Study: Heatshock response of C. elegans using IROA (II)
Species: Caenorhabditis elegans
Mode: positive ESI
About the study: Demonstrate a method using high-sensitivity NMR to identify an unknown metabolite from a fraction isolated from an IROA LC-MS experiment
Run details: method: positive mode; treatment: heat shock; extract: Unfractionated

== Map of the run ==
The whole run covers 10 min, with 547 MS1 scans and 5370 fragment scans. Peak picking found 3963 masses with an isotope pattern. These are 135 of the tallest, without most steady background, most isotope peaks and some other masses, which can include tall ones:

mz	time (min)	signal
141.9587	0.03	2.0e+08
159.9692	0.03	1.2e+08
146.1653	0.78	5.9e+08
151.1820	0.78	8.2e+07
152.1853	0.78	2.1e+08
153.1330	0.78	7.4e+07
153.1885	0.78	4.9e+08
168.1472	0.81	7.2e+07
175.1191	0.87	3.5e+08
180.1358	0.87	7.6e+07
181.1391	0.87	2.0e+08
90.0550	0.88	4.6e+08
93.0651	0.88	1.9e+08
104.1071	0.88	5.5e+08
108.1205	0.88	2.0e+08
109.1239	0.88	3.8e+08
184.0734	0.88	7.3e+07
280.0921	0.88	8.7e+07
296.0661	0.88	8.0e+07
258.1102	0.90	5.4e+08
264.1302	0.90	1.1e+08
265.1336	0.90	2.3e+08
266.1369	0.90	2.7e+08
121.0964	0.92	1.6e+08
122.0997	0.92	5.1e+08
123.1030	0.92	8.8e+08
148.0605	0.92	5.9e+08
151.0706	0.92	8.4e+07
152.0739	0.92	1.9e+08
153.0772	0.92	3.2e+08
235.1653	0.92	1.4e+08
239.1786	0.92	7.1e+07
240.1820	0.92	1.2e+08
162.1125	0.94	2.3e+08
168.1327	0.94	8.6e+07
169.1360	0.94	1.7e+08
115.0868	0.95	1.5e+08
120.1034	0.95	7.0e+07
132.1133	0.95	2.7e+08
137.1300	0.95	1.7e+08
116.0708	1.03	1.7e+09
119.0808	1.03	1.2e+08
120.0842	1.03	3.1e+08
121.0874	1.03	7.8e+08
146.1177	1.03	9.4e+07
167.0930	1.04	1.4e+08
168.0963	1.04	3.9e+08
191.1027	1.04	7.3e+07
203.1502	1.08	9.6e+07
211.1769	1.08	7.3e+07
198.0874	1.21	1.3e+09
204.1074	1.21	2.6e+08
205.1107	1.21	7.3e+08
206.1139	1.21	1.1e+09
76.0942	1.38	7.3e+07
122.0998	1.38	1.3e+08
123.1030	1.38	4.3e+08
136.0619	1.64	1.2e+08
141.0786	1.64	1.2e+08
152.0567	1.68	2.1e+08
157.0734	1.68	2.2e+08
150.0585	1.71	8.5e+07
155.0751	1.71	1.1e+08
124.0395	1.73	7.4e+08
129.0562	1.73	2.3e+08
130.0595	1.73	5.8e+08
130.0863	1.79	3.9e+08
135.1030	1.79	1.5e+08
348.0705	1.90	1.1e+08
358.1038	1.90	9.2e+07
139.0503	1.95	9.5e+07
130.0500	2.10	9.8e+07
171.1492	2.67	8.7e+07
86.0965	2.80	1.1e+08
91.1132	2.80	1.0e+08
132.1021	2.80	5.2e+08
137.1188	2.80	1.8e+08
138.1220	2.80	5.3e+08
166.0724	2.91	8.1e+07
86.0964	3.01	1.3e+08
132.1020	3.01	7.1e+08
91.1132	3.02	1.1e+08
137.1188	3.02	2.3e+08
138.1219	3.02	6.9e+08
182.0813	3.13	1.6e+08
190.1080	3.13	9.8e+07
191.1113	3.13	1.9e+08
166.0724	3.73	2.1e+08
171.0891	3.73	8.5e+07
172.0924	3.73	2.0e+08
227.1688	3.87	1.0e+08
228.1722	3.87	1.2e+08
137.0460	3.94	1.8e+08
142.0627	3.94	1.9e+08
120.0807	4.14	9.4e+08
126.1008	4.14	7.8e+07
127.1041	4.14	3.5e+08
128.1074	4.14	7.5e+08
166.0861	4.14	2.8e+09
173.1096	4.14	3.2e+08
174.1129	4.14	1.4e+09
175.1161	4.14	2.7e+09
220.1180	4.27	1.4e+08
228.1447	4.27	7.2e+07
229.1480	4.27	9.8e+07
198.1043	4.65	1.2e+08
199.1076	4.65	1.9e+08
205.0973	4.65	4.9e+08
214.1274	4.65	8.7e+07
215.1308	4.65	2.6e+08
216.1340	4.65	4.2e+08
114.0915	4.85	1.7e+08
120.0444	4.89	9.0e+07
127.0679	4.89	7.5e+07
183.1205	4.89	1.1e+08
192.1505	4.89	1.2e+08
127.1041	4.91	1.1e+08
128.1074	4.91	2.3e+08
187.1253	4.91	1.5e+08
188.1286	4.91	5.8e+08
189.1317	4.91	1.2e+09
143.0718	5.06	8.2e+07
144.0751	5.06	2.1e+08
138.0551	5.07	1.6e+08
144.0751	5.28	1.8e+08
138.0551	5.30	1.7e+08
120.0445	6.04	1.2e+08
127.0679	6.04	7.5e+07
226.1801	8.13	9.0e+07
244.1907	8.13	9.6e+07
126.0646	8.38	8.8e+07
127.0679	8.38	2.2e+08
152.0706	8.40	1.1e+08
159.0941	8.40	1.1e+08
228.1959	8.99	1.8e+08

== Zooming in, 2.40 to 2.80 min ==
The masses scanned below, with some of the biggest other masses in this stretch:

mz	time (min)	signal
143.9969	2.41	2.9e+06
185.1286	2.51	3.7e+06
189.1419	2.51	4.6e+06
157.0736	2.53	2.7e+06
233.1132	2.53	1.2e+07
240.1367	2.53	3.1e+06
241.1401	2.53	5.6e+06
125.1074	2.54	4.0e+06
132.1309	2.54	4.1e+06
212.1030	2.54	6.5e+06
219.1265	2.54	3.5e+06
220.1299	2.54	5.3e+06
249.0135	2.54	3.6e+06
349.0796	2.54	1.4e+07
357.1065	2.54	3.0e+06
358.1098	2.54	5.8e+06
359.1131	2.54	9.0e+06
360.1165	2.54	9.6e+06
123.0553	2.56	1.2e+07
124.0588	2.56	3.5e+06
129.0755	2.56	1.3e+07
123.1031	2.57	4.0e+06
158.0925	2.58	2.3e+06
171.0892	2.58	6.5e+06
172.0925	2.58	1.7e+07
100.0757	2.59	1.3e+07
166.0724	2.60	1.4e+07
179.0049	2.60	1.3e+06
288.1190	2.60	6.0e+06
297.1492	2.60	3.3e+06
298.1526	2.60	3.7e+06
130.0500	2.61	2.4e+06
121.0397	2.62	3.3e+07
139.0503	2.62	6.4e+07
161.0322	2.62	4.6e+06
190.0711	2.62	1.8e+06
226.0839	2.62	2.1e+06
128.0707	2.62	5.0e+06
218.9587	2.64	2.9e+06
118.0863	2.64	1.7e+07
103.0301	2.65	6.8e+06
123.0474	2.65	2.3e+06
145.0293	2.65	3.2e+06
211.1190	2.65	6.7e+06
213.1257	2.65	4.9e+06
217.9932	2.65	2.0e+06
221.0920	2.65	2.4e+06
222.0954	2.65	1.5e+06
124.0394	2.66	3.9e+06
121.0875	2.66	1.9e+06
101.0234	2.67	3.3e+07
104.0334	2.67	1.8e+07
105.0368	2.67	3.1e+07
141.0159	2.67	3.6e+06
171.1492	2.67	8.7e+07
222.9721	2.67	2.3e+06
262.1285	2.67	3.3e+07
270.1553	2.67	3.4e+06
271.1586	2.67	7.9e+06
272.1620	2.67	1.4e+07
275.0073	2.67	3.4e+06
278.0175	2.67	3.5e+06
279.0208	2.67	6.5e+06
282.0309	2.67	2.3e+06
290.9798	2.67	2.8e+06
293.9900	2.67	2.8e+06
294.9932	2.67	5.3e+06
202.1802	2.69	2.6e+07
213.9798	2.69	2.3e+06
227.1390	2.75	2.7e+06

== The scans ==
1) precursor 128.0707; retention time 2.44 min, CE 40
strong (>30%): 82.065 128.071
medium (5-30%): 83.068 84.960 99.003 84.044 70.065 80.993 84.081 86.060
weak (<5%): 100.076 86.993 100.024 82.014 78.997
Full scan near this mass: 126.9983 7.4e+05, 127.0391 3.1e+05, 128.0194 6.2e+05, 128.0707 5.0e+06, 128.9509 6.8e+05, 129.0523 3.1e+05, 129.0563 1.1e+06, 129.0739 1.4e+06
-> Neutral losses: CH2O2 to 82.065. By mass alone: 86.060 C4H8NO+, 84.081 C5H10N+, 84.044 C4H6NO+, 82.065 C5H8N+, 70.065 C4H8N+.

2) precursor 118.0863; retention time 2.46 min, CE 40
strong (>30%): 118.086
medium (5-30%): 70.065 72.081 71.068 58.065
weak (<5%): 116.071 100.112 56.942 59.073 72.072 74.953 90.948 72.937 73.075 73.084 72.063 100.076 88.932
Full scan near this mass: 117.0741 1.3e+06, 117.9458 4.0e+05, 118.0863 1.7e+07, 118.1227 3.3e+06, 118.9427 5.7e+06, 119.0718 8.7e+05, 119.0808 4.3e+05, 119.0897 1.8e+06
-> Ion formula C5H12NO2+; adduct and structure open.

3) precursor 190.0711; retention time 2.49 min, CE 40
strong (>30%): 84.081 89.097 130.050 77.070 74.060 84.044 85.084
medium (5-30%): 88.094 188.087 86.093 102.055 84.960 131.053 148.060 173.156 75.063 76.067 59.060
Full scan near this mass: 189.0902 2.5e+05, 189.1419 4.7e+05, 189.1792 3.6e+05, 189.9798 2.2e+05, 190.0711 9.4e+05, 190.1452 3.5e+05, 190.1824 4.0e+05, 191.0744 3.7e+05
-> Neutral losses: C2H4O2 to 130.050. By mass alone: 148.060 C5H10NO4+, 130.050 C5H8NO3+, 102.055 C4H8NO2+, 84.081 C5H10N+, 84.044 C4H6NO+, 74.060 C3H8NO+. Commonly read as 84.081 (lysine or pipecolate immonium), 84.044 (glutamate or glutamine fragment), though other structures fit. The spectrum may be mixed.

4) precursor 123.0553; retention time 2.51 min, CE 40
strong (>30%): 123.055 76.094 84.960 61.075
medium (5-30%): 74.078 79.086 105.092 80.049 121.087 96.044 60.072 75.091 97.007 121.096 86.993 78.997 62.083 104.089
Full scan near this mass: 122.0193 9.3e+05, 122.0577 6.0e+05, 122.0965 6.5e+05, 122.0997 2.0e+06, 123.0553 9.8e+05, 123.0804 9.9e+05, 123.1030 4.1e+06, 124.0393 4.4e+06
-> By mass alone: 96.044 C5H6NO+, 80.049 C5H6N+. The spectrum may be mixed.

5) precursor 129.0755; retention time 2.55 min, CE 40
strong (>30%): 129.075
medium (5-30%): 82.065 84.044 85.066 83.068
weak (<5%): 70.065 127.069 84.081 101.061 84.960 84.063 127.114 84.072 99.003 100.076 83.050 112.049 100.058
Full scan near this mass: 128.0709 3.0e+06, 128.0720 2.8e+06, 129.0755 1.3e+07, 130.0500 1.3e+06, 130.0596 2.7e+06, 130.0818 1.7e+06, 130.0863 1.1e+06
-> By mass alone: 84.044 C4H6NO+. Commonly read as 84.044 (glutamate or glutamine fragment), though other structures fit.

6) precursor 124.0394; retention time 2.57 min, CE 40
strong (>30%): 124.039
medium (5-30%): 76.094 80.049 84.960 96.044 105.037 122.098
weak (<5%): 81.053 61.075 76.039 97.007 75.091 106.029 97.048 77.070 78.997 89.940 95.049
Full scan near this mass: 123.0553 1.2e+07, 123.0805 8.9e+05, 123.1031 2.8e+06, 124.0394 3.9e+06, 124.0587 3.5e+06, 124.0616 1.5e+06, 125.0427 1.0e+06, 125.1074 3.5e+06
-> Neutral losses: CO to 96.044, CO2 to 80.049. By mass alone: 96.044 C5H6NO+, 80.049 C5H6N+. The spectrum may be mixed.

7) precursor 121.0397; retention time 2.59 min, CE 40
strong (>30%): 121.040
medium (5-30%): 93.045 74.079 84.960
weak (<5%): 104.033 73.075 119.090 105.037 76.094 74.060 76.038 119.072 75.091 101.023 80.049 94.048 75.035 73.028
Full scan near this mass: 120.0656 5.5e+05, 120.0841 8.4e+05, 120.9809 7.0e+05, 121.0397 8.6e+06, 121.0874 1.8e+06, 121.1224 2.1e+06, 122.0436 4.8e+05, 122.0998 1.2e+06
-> Tentative composition C6H5N2O+.

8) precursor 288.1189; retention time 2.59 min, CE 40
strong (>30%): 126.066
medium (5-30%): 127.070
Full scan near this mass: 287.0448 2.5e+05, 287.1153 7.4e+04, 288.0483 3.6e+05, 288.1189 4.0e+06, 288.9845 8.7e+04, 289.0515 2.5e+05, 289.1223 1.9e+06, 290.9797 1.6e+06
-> Neutral losses: C6H10O5 to 126.066. By mass alone: 126.066 C5H8N3O+.

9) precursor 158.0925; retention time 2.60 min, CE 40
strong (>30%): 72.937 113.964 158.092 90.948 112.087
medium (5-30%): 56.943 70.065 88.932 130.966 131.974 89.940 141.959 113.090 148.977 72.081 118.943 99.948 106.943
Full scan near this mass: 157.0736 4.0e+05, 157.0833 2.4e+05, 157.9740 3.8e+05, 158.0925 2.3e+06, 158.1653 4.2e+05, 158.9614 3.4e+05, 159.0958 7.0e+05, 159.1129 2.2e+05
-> Neutral losses: CH2O2 to 112.087. By mass alone: 112.087 C5H10N3+, 72.081 C4H10N+, 70.065 C4H8N+. Commonly read as 70.065 (proline immonium), though other structures fit.

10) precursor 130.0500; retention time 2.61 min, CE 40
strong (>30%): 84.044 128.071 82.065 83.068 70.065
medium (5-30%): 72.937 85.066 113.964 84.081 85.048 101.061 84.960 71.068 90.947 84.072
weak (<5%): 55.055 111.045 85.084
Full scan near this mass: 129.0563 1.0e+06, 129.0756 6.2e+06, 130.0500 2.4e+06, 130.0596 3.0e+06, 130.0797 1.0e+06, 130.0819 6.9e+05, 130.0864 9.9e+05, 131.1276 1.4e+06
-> Neutral losses: CH2O2 to 84.044. By mass alone: 84.044 C4H6NO+, 82.065 C5H8N+, 70.065 C4H8N+. Commonly read as 84.044 (glutamate or glutamine fragment), 70.065 (proline immonium), though other structures fit. The spectrum may be mixed.

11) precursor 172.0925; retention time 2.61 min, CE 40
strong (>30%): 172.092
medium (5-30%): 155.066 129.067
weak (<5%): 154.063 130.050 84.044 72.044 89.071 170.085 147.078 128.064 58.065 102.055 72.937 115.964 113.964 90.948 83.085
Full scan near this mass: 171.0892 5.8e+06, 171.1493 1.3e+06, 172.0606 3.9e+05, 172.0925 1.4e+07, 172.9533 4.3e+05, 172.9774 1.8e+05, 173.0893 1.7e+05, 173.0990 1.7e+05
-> Neutral losses: NH3 to 155.066. By mass alone: 58.065 C3H8N+.

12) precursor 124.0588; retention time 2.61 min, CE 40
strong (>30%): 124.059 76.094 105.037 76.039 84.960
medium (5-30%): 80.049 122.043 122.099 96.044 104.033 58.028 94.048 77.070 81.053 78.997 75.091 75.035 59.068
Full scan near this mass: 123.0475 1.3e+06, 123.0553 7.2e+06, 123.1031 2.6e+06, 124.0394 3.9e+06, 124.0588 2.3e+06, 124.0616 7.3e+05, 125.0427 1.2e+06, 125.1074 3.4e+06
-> Unknown. The spectrum may be mixed.

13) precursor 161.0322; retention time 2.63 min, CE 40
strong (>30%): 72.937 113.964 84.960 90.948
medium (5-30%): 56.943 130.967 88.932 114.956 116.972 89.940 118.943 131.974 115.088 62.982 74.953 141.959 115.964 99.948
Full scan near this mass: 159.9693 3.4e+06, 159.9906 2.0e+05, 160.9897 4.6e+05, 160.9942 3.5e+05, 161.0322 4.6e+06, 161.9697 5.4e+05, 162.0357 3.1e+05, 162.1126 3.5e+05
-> Ion formula C6H6N2NaO2+; adduct and structure open. This ion alone may not settle the call. Much of the strong signal is not assigned to this ion.

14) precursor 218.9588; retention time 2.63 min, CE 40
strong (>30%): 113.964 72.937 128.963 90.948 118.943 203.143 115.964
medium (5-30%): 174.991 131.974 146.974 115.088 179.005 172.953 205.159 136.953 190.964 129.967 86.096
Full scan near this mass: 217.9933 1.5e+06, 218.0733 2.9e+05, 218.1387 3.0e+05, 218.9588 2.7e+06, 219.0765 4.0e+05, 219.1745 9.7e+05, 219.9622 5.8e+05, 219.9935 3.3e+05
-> Reads as inorganic or metal-containing ion.

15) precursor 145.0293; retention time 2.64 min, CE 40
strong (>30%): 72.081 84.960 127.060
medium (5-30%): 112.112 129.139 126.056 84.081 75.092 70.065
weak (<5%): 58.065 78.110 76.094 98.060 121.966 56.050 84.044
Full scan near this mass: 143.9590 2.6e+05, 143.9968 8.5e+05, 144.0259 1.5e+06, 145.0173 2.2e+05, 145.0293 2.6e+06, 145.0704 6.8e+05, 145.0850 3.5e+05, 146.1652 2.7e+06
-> Tentative composition C4H10NaO2S+. This ion alone may not settle the call. Much of the strong signal is not assigned to this ion.

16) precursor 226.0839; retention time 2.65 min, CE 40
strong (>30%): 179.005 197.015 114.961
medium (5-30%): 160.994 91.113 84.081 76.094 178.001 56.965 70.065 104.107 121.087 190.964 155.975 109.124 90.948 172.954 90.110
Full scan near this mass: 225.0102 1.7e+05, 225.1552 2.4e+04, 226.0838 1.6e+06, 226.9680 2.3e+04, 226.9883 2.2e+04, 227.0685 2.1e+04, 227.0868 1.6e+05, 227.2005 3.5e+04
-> By mass alone: 104.107 C5H14NO+, 84.081 C5H10N+, 70.065 C4H8N+. Commonly read as 84.081 (lysine or pipecolate immonium), though other structures fit.

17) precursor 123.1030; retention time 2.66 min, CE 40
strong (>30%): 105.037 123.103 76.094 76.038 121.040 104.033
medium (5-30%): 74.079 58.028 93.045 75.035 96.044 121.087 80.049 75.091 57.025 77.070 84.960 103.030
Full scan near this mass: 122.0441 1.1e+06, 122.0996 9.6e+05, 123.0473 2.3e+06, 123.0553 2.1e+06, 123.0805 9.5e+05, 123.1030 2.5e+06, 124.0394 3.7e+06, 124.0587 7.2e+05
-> By mass alone: 80.049 C5H6N+. The spectrum may be mixed.

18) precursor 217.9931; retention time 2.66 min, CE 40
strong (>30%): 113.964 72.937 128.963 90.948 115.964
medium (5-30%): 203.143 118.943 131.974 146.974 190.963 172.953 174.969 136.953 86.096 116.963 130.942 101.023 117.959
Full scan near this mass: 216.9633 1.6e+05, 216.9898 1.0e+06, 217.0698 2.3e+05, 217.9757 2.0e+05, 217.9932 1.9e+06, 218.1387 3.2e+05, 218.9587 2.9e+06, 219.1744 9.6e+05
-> Reads as inorganic or metal-containing ion.

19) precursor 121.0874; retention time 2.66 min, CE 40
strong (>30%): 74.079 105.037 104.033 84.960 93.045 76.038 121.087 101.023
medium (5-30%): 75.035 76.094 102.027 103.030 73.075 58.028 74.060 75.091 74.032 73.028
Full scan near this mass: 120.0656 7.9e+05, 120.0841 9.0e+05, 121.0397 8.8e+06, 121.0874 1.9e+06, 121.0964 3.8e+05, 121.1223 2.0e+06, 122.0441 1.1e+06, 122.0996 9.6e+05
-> No annotation. The spectrum may be mixed.

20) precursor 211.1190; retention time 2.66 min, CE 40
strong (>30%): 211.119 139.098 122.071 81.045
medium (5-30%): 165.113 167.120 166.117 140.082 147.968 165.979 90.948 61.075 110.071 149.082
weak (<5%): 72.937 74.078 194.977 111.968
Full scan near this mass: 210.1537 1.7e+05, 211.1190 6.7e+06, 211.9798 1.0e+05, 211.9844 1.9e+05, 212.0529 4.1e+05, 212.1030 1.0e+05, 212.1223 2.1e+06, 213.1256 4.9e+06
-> Neutral losses: CH2O2 to 165.113. By mass alone: 165.113 C8H13N4+, 149.082 C7H9N4+, 140.082 C6H10N3O+, 139.098 C6H11N4+, 122.071 C6H8N3+, 110.071 C5H8N3+, 81.045 C4H5N2+.

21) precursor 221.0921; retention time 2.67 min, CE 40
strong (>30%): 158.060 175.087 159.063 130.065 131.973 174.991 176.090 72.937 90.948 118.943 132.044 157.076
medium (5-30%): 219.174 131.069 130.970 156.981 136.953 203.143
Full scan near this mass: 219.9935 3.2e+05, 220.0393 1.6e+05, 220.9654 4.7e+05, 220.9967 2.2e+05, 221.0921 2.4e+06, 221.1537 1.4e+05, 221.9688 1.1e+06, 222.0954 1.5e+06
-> Neutral losses: CH2O2 to 175.087, CH2O2 + H2O to 157.076. By mass alone: 157.076 C10H9N2+, 130.065 C9H8N+. Commonly read as 130.065 (indole methylene), though other structures fit.

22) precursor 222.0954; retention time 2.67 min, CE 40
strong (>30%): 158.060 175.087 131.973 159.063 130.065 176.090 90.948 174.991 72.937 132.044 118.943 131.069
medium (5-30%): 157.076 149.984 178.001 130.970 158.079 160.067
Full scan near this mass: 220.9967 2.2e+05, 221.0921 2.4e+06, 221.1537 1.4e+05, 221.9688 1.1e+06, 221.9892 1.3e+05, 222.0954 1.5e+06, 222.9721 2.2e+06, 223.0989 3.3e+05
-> Tentative composition C11H13N2O3+. What was isolated is the M+1 isotope of that ion. The spectrum may be mixed.

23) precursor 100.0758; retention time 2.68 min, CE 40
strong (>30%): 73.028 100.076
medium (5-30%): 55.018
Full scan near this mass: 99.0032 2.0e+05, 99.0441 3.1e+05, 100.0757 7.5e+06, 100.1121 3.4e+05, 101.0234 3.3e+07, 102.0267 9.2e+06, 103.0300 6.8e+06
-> Ion formula C5H10NO+; adduct and structure open. Much of the strong signal is not assigned to this ion.

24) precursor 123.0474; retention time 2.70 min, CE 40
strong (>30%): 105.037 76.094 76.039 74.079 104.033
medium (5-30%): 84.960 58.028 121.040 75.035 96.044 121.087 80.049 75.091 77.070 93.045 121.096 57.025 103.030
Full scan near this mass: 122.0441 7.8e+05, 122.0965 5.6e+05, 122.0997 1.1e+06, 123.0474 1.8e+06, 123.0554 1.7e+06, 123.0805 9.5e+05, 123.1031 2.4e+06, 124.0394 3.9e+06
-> Neutral losses: H2O to 105.037. The spectrum may be mixed.

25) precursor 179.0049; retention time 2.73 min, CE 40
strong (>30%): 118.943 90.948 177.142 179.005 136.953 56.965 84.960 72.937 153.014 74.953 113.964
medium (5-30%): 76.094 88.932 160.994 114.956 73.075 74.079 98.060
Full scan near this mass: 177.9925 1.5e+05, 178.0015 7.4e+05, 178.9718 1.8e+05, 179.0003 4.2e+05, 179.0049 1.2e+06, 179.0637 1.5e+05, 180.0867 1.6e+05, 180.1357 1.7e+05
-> Reads as inorganic or metal-containing ion. The spectrum may be mixed.

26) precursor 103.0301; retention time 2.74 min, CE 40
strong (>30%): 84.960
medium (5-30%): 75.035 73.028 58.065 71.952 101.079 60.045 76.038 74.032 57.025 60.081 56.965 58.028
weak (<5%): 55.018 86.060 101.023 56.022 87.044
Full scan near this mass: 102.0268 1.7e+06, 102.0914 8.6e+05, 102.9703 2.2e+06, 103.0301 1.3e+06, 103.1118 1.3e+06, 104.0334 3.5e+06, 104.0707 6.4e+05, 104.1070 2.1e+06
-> Tentative composition C4H5O3+. What was isolated is the M+2 isotope of that ion. The spectrum may be mixed.

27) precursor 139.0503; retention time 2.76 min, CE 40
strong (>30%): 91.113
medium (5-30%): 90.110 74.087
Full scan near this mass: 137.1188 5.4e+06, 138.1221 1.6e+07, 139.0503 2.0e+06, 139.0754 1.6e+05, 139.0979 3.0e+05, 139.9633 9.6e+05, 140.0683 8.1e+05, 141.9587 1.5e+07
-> Tentative composition C6H7N2O2+. Much of the strong signal is not assigned to this ion.

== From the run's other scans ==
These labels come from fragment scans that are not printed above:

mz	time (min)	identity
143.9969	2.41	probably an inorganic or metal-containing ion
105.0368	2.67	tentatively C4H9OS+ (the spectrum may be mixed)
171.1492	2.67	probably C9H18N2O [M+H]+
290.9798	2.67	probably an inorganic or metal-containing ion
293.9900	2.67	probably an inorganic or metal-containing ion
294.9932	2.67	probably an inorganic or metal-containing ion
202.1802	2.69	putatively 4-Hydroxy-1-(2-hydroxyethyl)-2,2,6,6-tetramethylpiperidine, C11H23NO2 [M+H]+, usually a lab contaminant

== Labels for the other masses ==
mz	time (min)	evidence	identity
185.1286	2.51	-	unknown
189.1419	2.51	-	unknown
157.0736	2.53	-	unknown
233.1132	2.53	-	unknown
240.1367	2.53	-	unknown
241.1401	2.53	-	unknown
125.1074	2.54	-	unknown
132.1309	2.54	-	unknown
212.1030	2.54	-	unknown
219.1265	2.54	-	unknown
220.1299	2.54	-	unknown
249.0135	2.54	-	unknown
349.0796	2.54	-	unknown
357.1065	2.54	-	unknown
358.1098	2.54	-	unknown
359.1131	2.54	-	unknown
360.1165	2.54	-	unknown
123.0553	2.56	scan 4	unknown
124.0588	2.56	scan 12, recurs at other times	unknown (perhaps background, or a peak's tail)
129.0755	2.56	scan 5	unknown
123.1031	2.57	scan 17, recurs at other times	unknown (perhaps background, or a peak's tail)
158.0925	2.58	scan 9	unknown
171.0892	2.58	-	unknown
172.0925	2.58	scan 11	unknown
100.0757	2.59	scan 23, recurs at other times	probably C5H10NO+ (the spectrum may be mixed) (perhaps background, or a peak's tail)
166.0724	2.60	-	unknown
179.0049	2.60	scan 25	probably an inorganic or metal-containing ion
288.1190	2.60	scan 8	unknown
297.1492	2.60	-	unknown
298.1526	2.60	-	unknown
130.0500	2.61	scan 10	unknown
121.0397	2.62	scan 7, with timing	probably [M+H-H2O]+ of the molecule that gives 139.0503 (tentatively C6H6N2O2)
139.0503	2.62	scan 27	tentatively C6H7N2O2+ (the spectrum may be mixed), which with 161.0322 and 121.0397 fits [M+H]+ of C6H6N2O2
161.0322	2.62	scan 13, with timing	probably [M+Na]+ of the molecule that gives 139.0503 (tentatively C6H6N2O2)
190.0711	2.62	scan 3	unknown
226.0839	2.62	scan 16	unknown
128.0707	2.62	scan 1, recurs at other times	unknown (perhaps background, or a peak's tail)
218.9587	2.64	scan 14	probably an inorganic or metal-containing ion
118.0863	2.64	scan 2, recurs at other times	probably C5H12NO2+ (perhaps background, or a peak's tail)
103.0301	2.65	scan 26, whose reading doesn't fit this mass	unknown
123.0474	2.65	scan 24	unknown
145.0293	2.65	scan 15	tentatively C4H10NaO2S+ (the spectrum may be mixed)
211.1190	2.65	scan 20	unknown
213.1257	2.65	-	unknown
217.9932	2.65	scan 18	probably an inorganic or metal-containing ion
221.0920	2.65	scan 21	unknown
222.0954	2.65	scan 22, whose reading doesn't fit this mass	unknown
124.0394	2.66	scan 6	unknown
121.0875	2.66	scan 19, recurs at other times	unknown (perhaps background, or a peak's tail)
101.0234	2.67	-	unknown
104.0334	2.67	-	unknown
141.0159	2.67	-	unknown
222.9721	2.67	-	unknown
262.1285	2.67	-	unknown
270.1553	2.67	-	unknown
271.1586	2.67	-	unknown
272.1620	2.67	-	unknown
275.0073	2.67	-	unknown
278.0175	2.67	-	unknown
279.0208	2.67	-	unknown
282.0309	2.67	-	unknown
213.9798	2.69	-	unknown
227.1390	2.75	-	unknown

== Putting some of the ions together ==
- At 2.62 min, 3 masses probably come from one molecule, C6H6N2O2: 139.0503 [M+H]+, 161.0322 [M+Na]+ and 121.0397 [M+H-H2O]+.